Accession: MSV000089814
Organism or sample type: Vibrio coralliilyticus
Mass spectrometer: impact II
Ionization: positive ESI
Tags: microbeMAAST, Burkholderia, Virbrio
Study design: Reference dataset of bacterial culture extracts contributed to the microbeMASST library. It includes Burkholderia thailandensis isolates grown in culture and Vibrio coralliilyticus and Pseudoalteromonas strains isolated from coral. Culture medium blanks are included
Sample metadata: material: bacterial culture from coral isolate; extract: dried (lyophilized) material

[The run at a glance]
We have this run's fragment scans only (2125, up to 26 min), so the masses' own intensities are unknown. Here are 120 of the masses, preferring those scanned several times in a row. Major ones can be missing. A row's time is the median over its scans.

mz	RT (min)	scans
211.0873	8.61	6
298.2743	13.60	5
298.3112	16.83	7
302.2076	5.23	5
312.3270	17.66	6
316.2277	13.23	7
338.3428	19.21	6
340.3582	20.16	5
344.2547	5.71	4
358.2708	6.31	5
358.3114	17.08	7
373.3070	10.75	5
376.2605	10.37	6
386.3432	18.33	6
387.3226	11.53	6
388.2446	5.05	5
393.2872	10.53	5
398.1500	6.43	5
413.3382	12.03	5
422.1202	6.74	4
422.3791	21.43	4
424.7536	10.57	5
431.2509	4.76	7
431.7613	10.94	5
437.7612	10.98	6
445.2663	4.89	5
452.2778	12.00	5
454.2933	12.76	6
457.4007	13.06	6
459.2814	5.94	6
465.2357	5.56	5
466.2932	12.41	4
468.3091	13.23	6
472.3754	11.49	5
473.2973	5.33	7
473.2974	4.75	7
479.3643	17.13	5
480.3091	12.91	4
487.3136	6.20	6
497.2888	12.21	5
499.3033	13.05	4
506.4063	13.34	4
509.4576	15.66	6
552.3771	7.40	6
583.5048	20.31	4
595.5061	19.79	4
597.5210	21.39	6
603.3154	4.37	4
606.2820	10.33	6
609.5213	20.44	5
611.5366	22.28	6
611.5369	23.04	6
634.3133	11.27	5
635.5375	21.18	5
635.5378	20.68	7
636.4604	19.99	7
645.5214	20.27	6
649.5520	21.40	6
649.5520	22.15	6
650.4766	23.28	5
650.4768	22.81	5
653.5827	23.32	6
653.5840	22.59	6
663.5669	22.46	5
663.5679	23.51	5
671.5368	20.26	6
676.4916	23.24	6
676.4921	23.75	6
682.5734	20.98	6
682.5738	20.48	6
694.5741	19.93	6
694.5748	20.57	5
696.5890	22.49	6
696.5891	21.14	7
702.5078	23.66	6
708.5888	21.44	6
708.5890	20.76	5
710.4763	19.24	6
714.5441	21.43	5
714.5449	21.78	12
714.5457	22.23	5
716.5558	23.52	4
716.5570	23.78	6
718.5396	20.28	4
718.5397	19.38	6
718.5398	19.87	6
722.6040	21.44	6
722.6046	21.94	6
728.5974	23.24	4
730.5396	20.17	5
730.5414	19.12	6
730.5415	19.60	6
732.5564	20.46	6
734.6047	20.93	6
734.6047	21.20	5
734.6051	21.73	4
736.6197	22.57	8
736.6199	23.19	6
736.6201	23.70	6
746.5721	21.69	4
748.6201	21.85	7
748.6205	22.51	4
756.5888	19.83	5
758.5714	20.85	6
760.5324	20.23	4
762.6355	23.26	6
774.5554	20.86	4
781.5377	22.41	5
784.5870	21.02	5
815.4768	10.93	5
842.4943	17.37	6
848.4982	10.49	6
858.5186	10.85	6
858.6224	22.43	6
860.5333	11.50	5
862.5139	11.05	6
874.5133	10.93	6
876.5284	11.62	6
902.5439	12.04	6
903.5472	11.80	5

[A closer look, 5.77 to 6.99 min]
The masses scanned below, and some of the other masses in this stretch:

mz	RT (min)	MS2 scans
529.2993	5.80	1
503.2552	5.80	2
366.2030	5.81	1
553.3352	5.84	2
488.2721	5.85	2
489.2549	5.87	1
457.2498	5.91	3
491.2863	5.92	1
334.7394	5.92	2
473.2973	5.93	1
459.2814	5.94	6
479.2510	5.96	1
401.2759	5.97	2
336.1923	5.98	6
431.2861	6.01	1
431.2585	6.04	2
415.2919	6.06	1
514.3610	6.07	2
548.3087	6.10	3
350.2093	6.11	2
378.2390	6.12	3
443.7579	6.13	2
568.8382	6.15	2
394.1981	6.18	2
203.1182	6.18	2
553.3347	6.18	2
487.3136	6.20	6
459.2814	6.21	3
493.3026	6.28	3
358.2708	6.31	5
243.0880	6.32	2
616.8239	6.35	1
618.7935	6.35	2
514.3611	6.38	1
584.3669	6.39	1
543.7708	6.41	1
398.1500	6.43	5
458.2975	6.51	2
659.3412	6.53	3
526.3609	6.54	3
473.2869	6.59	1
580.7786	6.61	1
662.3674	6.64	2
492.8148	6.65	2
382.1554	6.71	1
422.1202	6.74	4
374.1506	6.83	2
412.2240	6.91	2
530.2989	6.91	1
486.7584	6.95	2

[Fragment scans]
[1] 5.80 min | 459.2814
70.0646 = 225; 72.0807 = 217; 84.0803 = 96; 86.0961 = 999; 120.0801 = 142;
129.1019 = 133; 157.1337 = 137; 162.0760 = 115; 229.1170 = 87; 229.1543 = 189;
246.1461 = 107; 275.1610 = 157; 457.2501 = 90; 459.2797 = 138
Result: Ion formula probably C21H39N4O7+.
Assigned peaks: 459.2797: precursor | 275.1610: C12H23N2O5+ | 229.1543: C11H21N2O3+ | 162.0760: C6H12NO4+ | 157.1337: C8H17N2O+ | 129.1019: C6H13N2O+ | 120.0801: C8H10N+ | 86.0961: C5H12N+ | 84.0803: C5H10N+ | 72.0807: C4H10N+ | 70.0646: C4H8N+

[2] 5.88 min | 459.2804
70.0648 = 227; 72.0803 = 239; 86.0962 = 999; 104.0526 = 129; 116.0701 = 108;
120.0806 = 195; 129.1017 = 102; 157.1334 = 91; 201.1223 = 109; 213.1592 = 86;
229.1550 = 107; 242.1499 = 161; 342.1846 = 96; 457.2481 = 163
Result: Ion formula probably C21H39N4O7+.
Assigned peaks: 242.1499: C11H20N3O3+ | 229.1550: C11H21N2O3+ | 213.1592: C11H21N2O2+ | 201.1223: C9H17N2O3+ | 157.1334: C8H17N2O+ | 129.1017: C6H13N2O+ | 120.0806: C8H10N+ | 116.0701: C5H10NO2+ | 86.0962: C5H12N+ | 72.0803: C4H10N+ | 70.0648: C4H8N+

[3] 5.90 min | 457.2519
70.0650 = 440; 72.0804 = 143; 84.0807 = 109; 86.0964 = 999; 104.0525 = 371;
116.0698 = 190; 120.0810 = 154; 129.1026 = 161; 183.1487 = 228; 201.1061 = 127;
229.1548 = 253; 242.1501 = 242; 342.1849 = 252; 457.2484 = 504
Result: Low-mass fragments fit 129.1026 C6H13N2O+, 120.0810 C8H10N+, 86.0964 C5H12N+, 84.0807 C5H10N+, 72.0804 C4H10N+, 70.0650 C4H8N+. Formula: undetermined. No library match.

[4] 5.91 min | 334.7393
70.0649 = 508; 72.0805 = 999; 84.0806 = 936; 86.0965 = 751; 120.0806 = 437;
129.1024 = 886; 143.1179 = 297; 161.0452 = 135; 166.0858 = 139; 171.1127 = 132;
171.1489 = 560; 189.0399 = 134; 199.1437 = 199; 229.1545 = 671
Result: Low-mass fragments fit 129.1024 C6H13N2O+, 120.0806 C8H10N+, 86.0965 C5H12N+, 84.0806 C5H10N+, 72.0805 C4H10N+, 70.0649 C4H8N+. Formula: undetermined. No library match.

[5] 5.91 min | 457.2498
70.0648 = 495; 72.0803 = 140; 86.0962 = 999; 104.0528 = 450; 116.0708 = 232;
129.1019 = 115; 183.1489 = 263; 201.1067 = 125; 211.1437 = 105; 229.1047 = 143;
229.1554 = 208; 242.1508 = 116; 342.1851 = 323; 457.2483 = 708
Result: Likely formula C21H36N4O5S ([M+H]+, ion C21H37N4O5S+).
Assigned peaks: 457.2483: precursor | 342.1851: C16H28N3O3S+ | 229.1554: C11H21N2O3+ | 229.1047: C15H17S+ | 211.1437: C11H19N2O2+ | 183.1489: C10H19N2O+ | 129.1019: C6H13N2O+ | 116.0708: C5H10NO2+ | 104.0528: C4H10NS+ | 86.0962: C5H12N+ | 72.0803: C4H10N+ | 70.0648: C4H8N+

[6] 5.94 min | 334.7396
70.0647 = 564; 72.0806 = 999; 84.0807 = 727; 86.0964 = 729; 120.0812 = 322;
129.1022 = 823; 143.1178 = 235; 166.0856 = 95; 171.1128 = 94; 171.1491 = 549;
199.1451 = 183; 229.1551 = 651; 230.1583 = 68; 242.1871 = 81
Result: Low-mass fragments fit 129.1022 C6H13N2O+, 120.0812 C8H10N+, 86.0964 C5H12N+, 84.0807 C5H10N+, 72.0806 C4H10N+, 70.0647 C4H8N+. Formula: undetermined. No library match.

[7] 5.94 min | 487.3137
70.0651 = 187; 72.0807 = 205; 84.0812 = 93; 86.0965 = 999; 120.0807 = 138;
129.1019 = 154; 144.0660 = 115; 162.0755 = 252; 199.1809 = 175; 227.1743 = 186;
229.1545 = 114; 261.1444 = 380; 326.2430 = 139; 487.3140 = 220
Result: Ion formula probably C23H43N4O7+. This spectrum alone may not be enough to confirm it.
Assigned peaks: 487.3140: precursor | 326.2430: C17H32N3O3+ | 261.1444: C11H21N2O5+ | 229.1545: C11H21N2O3+ | 227.1743: C12H23N2O2+ | 199.1809: C11H23N2O+ | 162.0755: C6H12NO4+ | 144.0660: C6H10NO3+ | 129.1019: C6H13N2O+ | 120.0807: C8H10N+ | 86.0965: C5H12N+ | 84.0812: C5H10N+ | 72.0807: C4H10N+ | 70.0651: C4H8N+

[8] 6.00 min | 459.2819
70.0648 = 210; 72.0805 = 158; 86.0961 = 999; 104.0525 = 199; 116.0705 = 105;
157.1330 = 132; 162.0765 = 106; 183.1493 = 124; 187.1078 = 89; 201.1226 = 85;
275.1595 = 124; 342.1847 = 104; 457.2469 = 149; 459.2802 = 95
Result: [M+H]+ of C21H38N4O7; a weak lead is CCC(C)C(N)C(=O)NC(CC(C)C)C(=O)NC(CC(=O)O)C(=O)NC(C(=O)O)C(C)C or something close to it. This scan alone may not settle the call.
Assigned peaks: 459.2802: precursor | 275.1595: C12H23N2O5+ | 201.1226: C9H17N2O3+ | 187.1078: C8H15N2O3+ | 183.1493: C10H19N2O+ | 162.0765: C6H12NO4+ | 157.1330: C8H17N2O+ | 116.0705: C5H10NO2+ | 86.0961: C5H12N+ | 72.0805: C4H10N+ | 70.0648: C4H8N+

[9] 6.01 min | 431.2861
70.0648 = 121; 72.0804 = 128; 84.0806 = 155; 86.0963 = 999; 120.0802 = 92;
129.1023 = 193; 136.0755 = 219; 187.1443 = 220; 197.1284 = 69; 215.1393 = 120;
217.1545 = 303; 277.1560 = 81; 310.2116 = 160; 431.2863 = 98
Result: Ion formula probably C20H39N4O6+.
Assigned peaks: 431.2863: precursor | 310.2116: C16H28N3O3+ | 217.1545: C10H21N2O3+ | 215.1393: C10H19N2O3+ | 197.1284: C10H17N2O2+ | 187.1443: C9H19N2O2+ | 136.0755: C8H10NO+ | 129.1023: C6H13N2O+ | 120.0802: C8H10N+ | 86.0963: C5H12N+ | 84.0806: C5H10N+ | 72.0804: C4H10N+ | 70.0648: C4H8N+

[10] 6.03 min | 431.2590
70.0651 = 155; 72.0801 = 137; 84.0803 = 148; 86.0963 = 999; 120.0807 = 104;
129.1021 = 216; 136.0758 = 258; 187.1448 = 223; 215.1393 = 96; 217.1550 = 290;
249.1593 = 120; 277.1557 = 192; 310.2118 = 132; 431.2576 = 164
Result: Low-mass fragments fit 136.0758 C8H10NO+, 129.1021 C6H13N2O+, 120.0807 C8H10N+, 86.0963 C5H12N+, 84.0803 C5H10N+, 72.0801 C4H10N+, 70.0651 C4H8N+. Formula: undetermined. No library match.

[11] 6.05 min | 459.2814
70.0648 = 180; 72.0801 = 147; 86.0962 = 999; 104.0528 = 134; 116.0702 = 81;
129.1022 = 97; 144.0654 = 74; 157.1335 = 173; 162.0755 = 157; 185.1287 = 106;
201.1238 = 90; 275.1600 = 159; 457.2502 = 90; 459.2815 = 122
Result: Likely formula C21H38N4O7 ([M+H]+, ion C21H39N4O7+). This scan alone may not settle the call.
Assigned peaks: 459.2815: precursor | 275.1600: C12H23N2O5+ | 201.1238: C9H17N2O3+ | 185.1287: C9H17N2O2+ | 162.0755: C6H12NO4+ | 157.1335: C8H17N2O+ | 144.0654: C6H10NO3+ | 129.1022: C6H13N2O+ | 116.0702: C5H10NO2+ | 86.0962: C5H12N+ | 72.0801: C4H10N+ | 70.0648: C4H8N+

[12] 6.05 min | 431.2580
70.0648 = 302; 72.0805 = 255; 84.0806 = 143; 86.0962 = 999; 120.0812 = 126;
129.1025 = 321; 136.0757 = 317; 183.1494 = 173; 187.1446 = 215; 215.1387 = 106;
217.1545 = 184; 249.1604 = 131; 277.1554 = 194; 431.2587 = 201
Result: Low-mass fragments fit 136.0757 C8H10NO+, 129.1025 C6H13N2O+, 120.0812 C8H10N+, 86.0962 C5H12N+, 84.0806 C5H10N+, 72.0805 C4H10N+, 70.0648 C4H8N+. Candidate ion formulas, none certain: C21H39N2O5S+, score 0.20. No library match.

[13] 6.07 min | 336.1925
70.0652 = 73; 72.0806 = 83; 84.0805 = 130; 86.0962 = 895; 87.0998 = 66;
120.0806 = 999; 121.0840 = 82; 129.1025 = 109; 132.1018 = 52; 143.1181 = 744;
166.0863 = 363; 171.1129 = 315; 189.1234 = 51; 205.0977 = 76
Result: [M+H]+ of C17H25N3O4; a weak lead is Gly-Leu-Phe, CC(C)CC(NC(=O)CN)C(=O)NC(Cc1ccccc1)C(=O)O or something close to it.
Chance of each structure for C17H25N3O4 [M+H]+: 0.29 Gly-Leu-Phe, CC(C)CC(NC(=O)CN)C(=O)NC(Cc1ccccc1)C(=O)O | 0.05 Gly-Phe-Leu, CC(C)CC(NC(=O)C(Cc1ccccc1)NC(=O)CN)C(=O)O | 0.05 Gly-Phe-Ile, CCC(C)C(NC(=O)C(Cc1ccccc1)NC(=O)CN)C(=O)O | 0.05 Gly-Ile-Phe, CCC(C)C(NC(=O)CN)C(=O)NC(Cc1ccccc1)C(=O)O | 0.56 something else
Assigned peaks: 205.0977: C11H13N2O2+ | 189.1234: C8H17N2O3+ | 171.1129: C8H15N2O2+ | 166.0863: C9H12NO2+ | 143.1181: C7H15N2O+ | 132.1018: C6H14NO2+ | 129.1025: C6H13N2O+ | 120.0806: C8H10N+ | 86.0962: C5H12N+ | 84.0805: C5H10N+ | 72.0806: C4H10N+ | 70.0652: C4H8N+

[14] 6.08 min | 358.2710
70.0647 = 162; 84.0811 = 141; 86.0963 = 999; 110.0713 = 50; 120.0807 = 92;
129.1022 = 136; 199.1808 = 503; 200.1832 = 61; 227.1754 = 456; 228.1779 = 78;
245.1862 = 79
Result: Likely formula C18H35N3O4 ([M+H]+, ion C18H36N3O4+).
Chance of each structure for C18H35N3O4 [M+H]+: 0.15 Leu-leu-leu, CC(C)CC(N)C(=O)NC(CC(C)C)C(=O)NC(CC(C)C)C(=O)O | 0.04 Ile-Ile-Ile, CCC(C)C(N)C(=O)NC(C(=O)NC(C(=O)O)C(C)CC)C(C)CC | 0.81 something else
Assigned peaks: 245.1862: C12H25N2O3+ | 227.1754: C12H23N2O2+ | 199.1808: C11H23N2O+ | 129.1022: C6H13N2O+ | 120.0807: C8H10N+ | 110.0713: C5H8N3+ | 86.0963: C5H12N+ | 84.0811: C5H10N+ | 70.0647: C4H8N+

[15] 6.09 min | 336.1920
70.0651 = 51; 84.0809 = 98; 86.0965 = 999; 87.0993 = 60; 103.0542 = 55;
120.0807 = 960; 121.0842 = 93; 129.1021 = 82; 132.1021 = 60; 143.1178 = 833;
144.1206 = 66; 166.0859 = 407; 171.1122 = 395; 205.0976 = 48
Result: [M+H]+ of C17H25N3O4; a weak lead is Gly-Leu-Phe, CC(C)CC(NC(=O)CN)C(=O)NC(Cc1ccccc1)C(=O)O or something close to it.
Chance of each structure for C17H25N3O4 [M+H]+: 0.29 Gly-Leu-Phe, CC(C)CC(NC(=O)CN)C(=O)NC(Cc1ccccc1)C(=O)O | 0.05 Gly-Phe-Leu, CC(C)CC(NC(=O)C(Cc1ccccc1)NC(=O)CN)C(=O)O | 0.05 Gly-Phe-Ile, CCC(C)C(NC(=O)C(Cc1ccccc1)NC(=O)CN)C(=O)O | 0.05 Gly-Ile-Phe, CCC(C)C(NC(=O)CN)C(=O)NC(Cc1ccccc1)C(=O)O | 0.56 something else
Assigned peaks: 205.0976: C11H13N2O2+ | 171.1122: C8H15N2O2+ | 166.0859: C9H12NO2+ | 143.1178: C7H15N2O+ | 132.1021: C6H14NO2+ | 129.1021: C6H13N2O+ | 120.0807: C8H10N+ | 103.0542: C8H7+ | 86.0965: C5H12N+ | 84.0809: C5H10N+ | 70.0651: C4H8N+

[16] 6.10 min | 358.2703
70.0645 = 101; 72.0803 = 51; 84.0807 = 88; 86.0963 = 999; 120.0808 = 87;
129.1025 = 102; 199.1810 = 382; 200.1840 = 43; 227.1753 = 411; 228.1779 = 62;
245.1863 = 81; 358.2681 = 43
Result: Likely formula C18H35N3O4 ([M+H]+, ion C18H36N3O4+).
Chance of each structure for C18H35N3O4 [M+H]+: 0.15 Leu-leu-leu, CC(C)CC(N)C(=O)NC(CC(C)C)C(=O)NC(CC(C)C)C(=O)O | 0.04 Ile-Ile-Ile, CCC(C)C(N)C(=O)NC(C(=O)NC(C(=O)O)C(C)CC)C(C)CC | 0.81 something else
Assigned peaks: 358.2681: precursor | 245.1863: C12H25N2O3+ | 227.1753: C12H23N2O2+ | 199.1810: C11H23N2O+ | 129.1025: C6H13N2O+ | 120.0808: C8H10N+ | 86.0963: C5H12N+ | 84.0807: C5H10N+ | 72.0803: C4H10N+ | 70.0645: C4H8N+

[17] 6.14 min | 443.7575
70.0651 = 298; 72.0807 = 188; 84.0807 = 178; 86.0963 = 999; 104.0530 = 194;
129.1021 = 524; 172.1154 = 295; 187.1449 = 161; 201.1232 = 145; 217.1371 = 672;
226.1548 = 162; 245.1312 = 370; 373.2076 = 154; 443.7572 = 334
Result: Low-mass fragments fit 129.1021 C6H13N2O+, 86.0963 C5H12N+, 84.0807 C5H10N+, 72.0807 C4H10N+, 70.0651 C4H8N+. Formula: undetermined. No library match.

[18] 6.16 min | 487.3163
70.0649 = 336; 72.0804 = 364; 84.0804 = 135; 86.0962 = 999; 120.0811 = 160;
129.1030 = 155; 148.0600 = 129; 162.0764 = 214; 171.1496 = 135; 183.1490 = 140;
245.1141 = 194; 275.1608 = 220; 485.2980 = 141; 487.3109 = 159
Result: Low-mass fragments fit 171.1496 C9H19N2O+, 120.0811 C8H10N+, 86.0962 C5H12N+, 84.0804 C5H10N+, 72.0804 C4H10N+, 70.0649 C4H8N+. Candidate ion formulas, none certain: C28H43N2O5+, score 0.12. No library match.

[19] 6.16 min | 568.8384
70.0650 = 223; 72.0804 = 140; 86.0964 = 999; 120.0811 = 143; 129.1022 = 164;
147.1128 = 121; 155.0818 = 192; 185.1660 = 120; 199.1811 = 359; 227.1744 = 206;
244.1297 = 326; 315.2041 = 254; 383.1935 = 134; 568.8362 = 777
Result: Low-mass fragments fit 155.0818 C7H11N2O2+, 147.1128 C6H15N2O2+, 129.1022 C6H13N2O+, 120.0811 C8H10N+, 86.0964 C5H12N+, 72.0804 C4H10N+, 70.0650 C4H8N+. Formula: undetermined. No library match.

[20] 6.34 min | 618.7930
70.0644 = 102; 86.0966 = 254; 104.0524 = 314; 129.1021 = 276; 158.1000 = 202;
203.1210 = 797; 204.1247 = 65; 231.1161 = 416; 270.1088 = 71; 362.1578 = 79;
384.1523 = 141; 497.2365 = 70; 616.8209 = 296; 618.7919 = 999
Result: Low-mass fragments fit 129.1021 C6H13N2O+, 86.0966 C5H12N+, 70.0644 C4H8N+. Formula: undetermined. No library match.

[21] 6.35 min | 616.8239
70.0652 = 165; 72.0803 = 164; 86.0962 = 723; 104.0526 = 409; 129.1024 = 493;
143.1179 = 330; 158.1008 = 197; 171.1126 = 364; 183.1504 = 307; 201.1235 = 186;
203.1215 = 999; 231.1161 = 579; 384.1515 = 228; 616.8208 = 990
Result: Low-mass fragments fit 171.1126 C8H15N2O2+, 143.1179 C7H15N2O+, 129.1024 C6H13N2O+, 86.0962 C5H12N+, 72.0803 C4H10N+, 70.0652 C4H8N+. Formula: undetermined. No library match.

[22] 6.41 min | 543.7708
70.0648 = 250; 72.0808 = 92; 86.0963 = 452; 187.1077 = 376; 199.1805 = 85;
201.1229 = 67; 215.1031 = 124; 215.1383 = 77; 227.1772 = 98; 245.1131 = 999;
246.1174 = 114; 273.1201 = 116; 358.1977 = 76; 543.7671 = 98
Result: Low-mass fragments fit 86.0963 C5H12N+, 72.0808 C4H10N+, 70.0648 C4H8N+. Formula: undetermined. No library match.

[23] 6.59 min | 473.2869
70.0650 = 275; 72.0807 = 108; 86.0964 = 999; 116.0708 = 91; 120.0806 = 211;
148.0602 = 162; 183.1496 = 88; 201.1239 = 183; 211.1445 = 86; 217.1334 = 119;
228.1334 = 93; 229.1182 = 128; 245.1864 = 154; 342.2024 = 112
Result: Low-mass fragments fit 120.0806 C8H10N+, 116.0708 C5H10NO2+, 86.0964 C5H12N+, 72.0807 C4H10N+, 70.0650 C4H8N+. Candidate ion formulas, none certain: C23H41N2O8+, score 0.43. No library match.

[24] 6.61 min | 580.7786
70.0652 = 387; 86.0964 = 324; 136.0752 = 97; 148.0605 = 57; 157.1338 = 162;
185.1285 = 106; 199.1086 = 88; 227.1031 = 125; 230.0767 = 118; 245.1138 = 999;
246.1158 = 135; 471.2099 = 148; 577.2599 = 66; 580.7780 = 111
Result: Low-mass fragments fit 157.1338 C8H17N2O+, 148.0605 C5H10NO4+, 136.0752 C8H10NO+, 86.0964 C5H12N+, 70.0652 C4H8N+. Formula: undetermined. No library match.

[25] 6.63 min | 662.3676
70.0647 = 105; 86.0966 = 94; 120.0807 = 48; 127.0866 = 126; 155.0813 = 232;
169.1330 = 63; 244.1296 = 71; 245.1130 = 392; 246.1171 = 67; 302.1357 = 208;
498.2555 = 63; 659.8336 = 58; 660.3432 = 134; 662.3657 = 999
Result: Low-mass fragments fit 155.0813 C7H11N2O2+, 127.0866 C6H11N2O+, 120.0807 C8H10N+, 86.0966 C5H12N+, 70.0647 C4H8N+. Formula: undetermined. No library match.

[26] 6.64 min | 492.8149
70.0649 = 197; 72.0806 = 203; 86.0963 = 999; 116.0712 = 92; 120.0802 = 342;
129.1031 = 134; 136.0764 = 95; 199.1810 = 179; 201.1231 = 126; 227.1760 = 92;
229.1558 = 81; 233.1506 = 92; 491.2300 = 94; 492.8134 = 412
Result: Low-mass fragments fit 120.0802 C8H10N+, 86.0963 C5H12N+, 72.0806 C4H10N+, 70.0649 C4H8N+. Formula: undetermined. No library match.

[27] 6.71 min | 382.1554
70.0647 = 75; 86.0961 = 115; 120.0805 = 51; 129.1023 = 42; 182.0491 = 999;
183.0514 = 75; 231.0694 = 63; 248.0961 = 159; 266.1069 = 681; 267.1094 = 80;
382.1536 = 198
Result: Likely formula C16H23N5O4S ([M+H]+, ion C16H24N5O4S+). Class: Purine nucleosides.
Chance of each structure for C16H23N5O4S [M+H]+: 0.20 CSc1nc(NCC=C(C)CO)c2ncn(C3CC(O)C(CO)O3)c2n1 (in silico) | 0.80 something else
Assigned peaks: 382.1536: precursor | 266.1069: C11H16N5OS+ | 248.0961: C11H14N5S+ | 231.0694: C11H11N4S+ | 182.0491: C6H8N5S+ | 129.1023: C6H13N2O+ | 120.0805: C8H10N+ | 86.0961: C5H12N+ | 70.0647: C4H8N+

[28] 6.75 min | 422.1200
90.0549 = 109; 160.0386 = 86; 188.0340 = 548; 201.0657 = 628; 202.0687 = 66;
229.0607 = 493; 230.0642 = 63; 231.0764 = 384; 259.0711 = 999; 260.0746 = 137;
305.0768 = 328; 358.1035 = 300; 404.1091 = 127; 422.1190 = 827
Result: Likely formula C18H19N3O9 ([M+H]+, ion C18H20N3O9+).
Assigned peaks: 422.1190: precursor | 404.1091: C18H18N3O8+ (H2O lost) | 358.1035: C17H16N3O6+ (CH2O2 + H2O lost) | 305.0768: C14H13N2O6+ | 259.0711: C13H11N2O4+ | 231.0764: C12H11N2O3+ | 229.0607: C12H9N2O3+ | 201.0657: C11H9N2O2+ | 188.0340: C10H6NO3+ | 160.0386: C9H6NO2+ | 90.0549: C3H8NO2+

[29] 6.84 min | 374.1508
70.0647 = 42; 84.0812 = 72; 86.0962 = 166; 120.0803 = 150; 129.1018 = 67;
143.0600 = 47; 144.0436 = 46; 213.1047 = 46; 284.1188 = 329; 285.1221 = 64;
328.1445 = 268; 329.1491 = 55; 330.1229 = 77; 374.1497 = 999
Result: Ion C22H20N3O3+; neutral C22H19N3O3, RDBE 15; structure open.
Assigned peaks: 374.1497: precursor | 330.1229: C20H16N3O2+ (C2H4O lost) | 328.1445: C21H18N3O+ (CH2O2 lost) | 284.1188: C19H14N3+ (C3H6O3 lost) | 144.0436: C9H6NO+ | 143.0600: C9H7N2+ | 120.0803: C8H10N+ | 84.0812: C5H10N+ | 70.0647: C4H8N+

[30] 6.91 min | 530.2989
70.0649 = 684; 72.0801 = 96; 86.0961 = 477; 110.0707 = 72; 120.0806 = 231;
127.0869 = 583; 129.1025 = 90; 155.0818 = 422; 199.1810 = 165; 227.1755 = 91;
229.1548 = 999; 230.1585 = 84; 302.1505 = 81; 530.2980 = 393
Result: Likely formula C27H39N5O6 ([M+H]+, ion C27H40N5O6+).
Chance of each structure for C27H39N5O6 [M+H]+: 0.49 CCC(C)C(NC(=O)C1CCCN1C(=O)C(Cc1ccccc1)NC(=O)C1CCCN1C(=O)CN)C(=O)O | 0.21 CC(C)CC(NC(=O)C1CCCN1C(=O)C(Cc1ccccc1)NC(=O)C1CCCN1C(=O)CN)C(=O)O | 0.30 something else
Assigned peaks: 530.2980: precursor | 302.1505: C16H20N3O3+ | 229.1548: C11H21N2O3+ | 227.1755: C12H23N2O2+ | 199.1810: C11H23N2O+ | 155.0818: C7H11N2O2+ | 129.1025: C6H13N2O+ | 127.0869: C6H11N2O+ | 120.0806: C8H10N+ | 110.0707: C5H8N3+ | 86.0961: C5H12N+ | 72.0801: C4H10N+ | 70.0649: C4H8N+

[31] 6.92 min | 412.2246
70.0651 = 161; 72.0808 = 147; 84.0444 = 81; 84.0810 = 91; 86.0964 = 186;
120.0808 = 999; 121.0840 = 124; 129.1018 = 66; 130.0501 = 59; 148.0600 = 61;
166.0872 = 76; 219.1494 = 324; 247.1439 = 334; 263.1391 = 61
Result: Likely formula C23H29N3O4 ([M+H]+, ion C23H30N3O4+).
Chance of each structure for C23H29N3O4 [M+H]+: 0.08 Val-Phe-Phe, CC(C)C(N)C(=O)NC(Cc1ccccc1)C(=O)NC(Cc1ccccc1)C(=O)O | 0.04 Phe-Val-Phe, CC(C)C(NC(=O)C(N)Cc1ccccc1)C(=O)NC(Cc1ccccc1)C(=O)O | 0.88 something else
Assigned peaks: 263.1391: C14H19N2O3+ | 247.1439: C14H19N2O2+ | 219.1494: C13H19N2O+ | 148.0600: C5H10NO4+ | 130.0501: C5H8NO3+ | 129.1018: C6H13N2O+ | 120.0808: C8H10N+ | 86.0964: C5H12N+ | 84.0810: C5H10N+ | 84.0444: C4H6NO+ | 72.0808: C4H10N+ | 70.0651: C4H8N+

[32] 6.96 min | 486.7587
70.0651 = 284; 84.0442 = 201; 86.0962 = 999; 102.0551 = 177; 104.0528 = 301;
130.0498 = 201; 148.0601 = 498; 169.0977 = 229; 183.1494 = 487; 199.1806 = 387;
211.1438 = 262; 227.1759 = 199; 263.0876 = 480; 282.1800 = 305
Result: Low-mass fragments fit 130.0498 C5H8NO3+, 102.0551 C4H8NO2+, 86.0962 C5H12N+, 84.0442 C4H6NO+, 70.0651 C4H8N+. Formula: undetermined. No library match.

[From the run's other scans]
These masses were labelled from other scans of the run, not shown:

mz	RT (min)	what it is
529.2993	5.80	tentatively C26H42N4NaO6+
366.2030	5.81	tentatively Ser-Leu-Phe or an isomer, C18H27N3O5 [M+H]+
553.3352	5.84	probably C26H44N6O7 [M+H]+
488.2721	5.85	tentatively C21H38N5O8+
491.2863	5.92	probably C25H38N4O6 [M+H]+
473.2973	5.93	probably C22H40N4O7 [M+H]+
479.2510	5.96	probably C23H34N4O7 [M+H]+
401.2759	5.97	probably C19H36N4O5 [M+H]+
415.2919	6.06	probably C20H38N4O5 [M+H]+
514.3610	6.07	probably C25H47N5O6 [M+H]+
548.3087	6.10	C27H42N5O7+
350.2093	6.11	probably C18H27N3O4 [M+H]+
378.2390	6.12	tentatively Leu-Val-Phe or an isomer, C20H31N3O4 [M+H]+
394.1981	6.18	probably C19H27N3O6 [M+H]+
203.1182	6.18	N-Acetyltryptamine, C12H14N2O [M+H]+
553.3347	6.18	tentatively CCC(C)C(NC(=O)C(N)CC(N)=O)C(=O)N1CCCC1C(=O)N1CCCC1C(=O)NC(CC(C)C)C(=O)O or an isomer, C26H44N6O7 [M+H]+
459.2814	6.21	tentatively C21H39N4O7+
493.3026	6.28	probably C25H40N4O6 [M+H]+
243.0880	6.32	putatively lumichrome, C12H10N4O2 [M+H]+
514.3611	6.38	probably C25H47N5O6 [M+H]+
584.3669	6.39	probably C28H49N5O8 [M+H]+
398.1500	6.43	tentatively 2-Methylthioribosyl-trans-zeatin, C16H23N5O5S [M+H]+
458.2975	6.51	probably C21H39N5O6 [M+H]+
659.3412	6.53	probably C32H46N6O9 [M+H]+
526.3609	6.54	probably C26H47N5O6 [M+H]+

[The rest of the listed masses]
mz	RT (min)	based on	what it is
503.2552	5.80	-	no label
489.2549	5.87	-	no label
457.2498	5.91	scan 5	probably C21H36N4O5S [M+H]+
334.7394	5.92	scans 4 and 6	no label
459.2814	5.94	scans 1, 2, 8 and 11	tentatively CCC(C)C(N)C(=O)NC(CC(C)C)C(=O)NC(CC(=O)O)C(=O)NC(C(=O)O)C(C)C or an isomer, C21H38N4O7 [M+H]+
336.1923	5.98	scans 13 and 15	tentatively Gly-Leu-Phe or an isomer, C17H25N3O4 [M+H]+
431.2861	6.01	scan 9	tentatively C20H39N4O6+
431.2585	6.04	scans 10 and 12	no label
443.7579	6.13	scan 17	no label
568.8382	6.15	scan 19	no label
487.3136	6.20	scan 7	tentatively C23H43N4O7+
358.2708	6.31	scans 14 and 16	probably C18H35N3O4 [M+H]+
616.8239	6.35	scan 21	no label
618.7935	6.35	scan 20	no label
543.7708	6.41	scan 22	no label
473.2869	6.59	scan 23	no label
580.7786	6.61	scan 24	no label
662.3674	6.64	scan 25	no label
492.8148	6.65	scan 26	no label
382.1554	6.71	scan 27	probably C16H23N5O4S [M+H]+
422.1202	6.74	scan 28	probably C18H19N3O9 [M+H]+
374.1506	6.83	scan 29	C22H20N3O3+
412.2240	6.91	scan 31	probably C23H29N3O4 [M+H]+
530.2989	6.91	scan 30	probably C27H39N5O6 [M+H]+
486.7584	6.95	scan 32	no label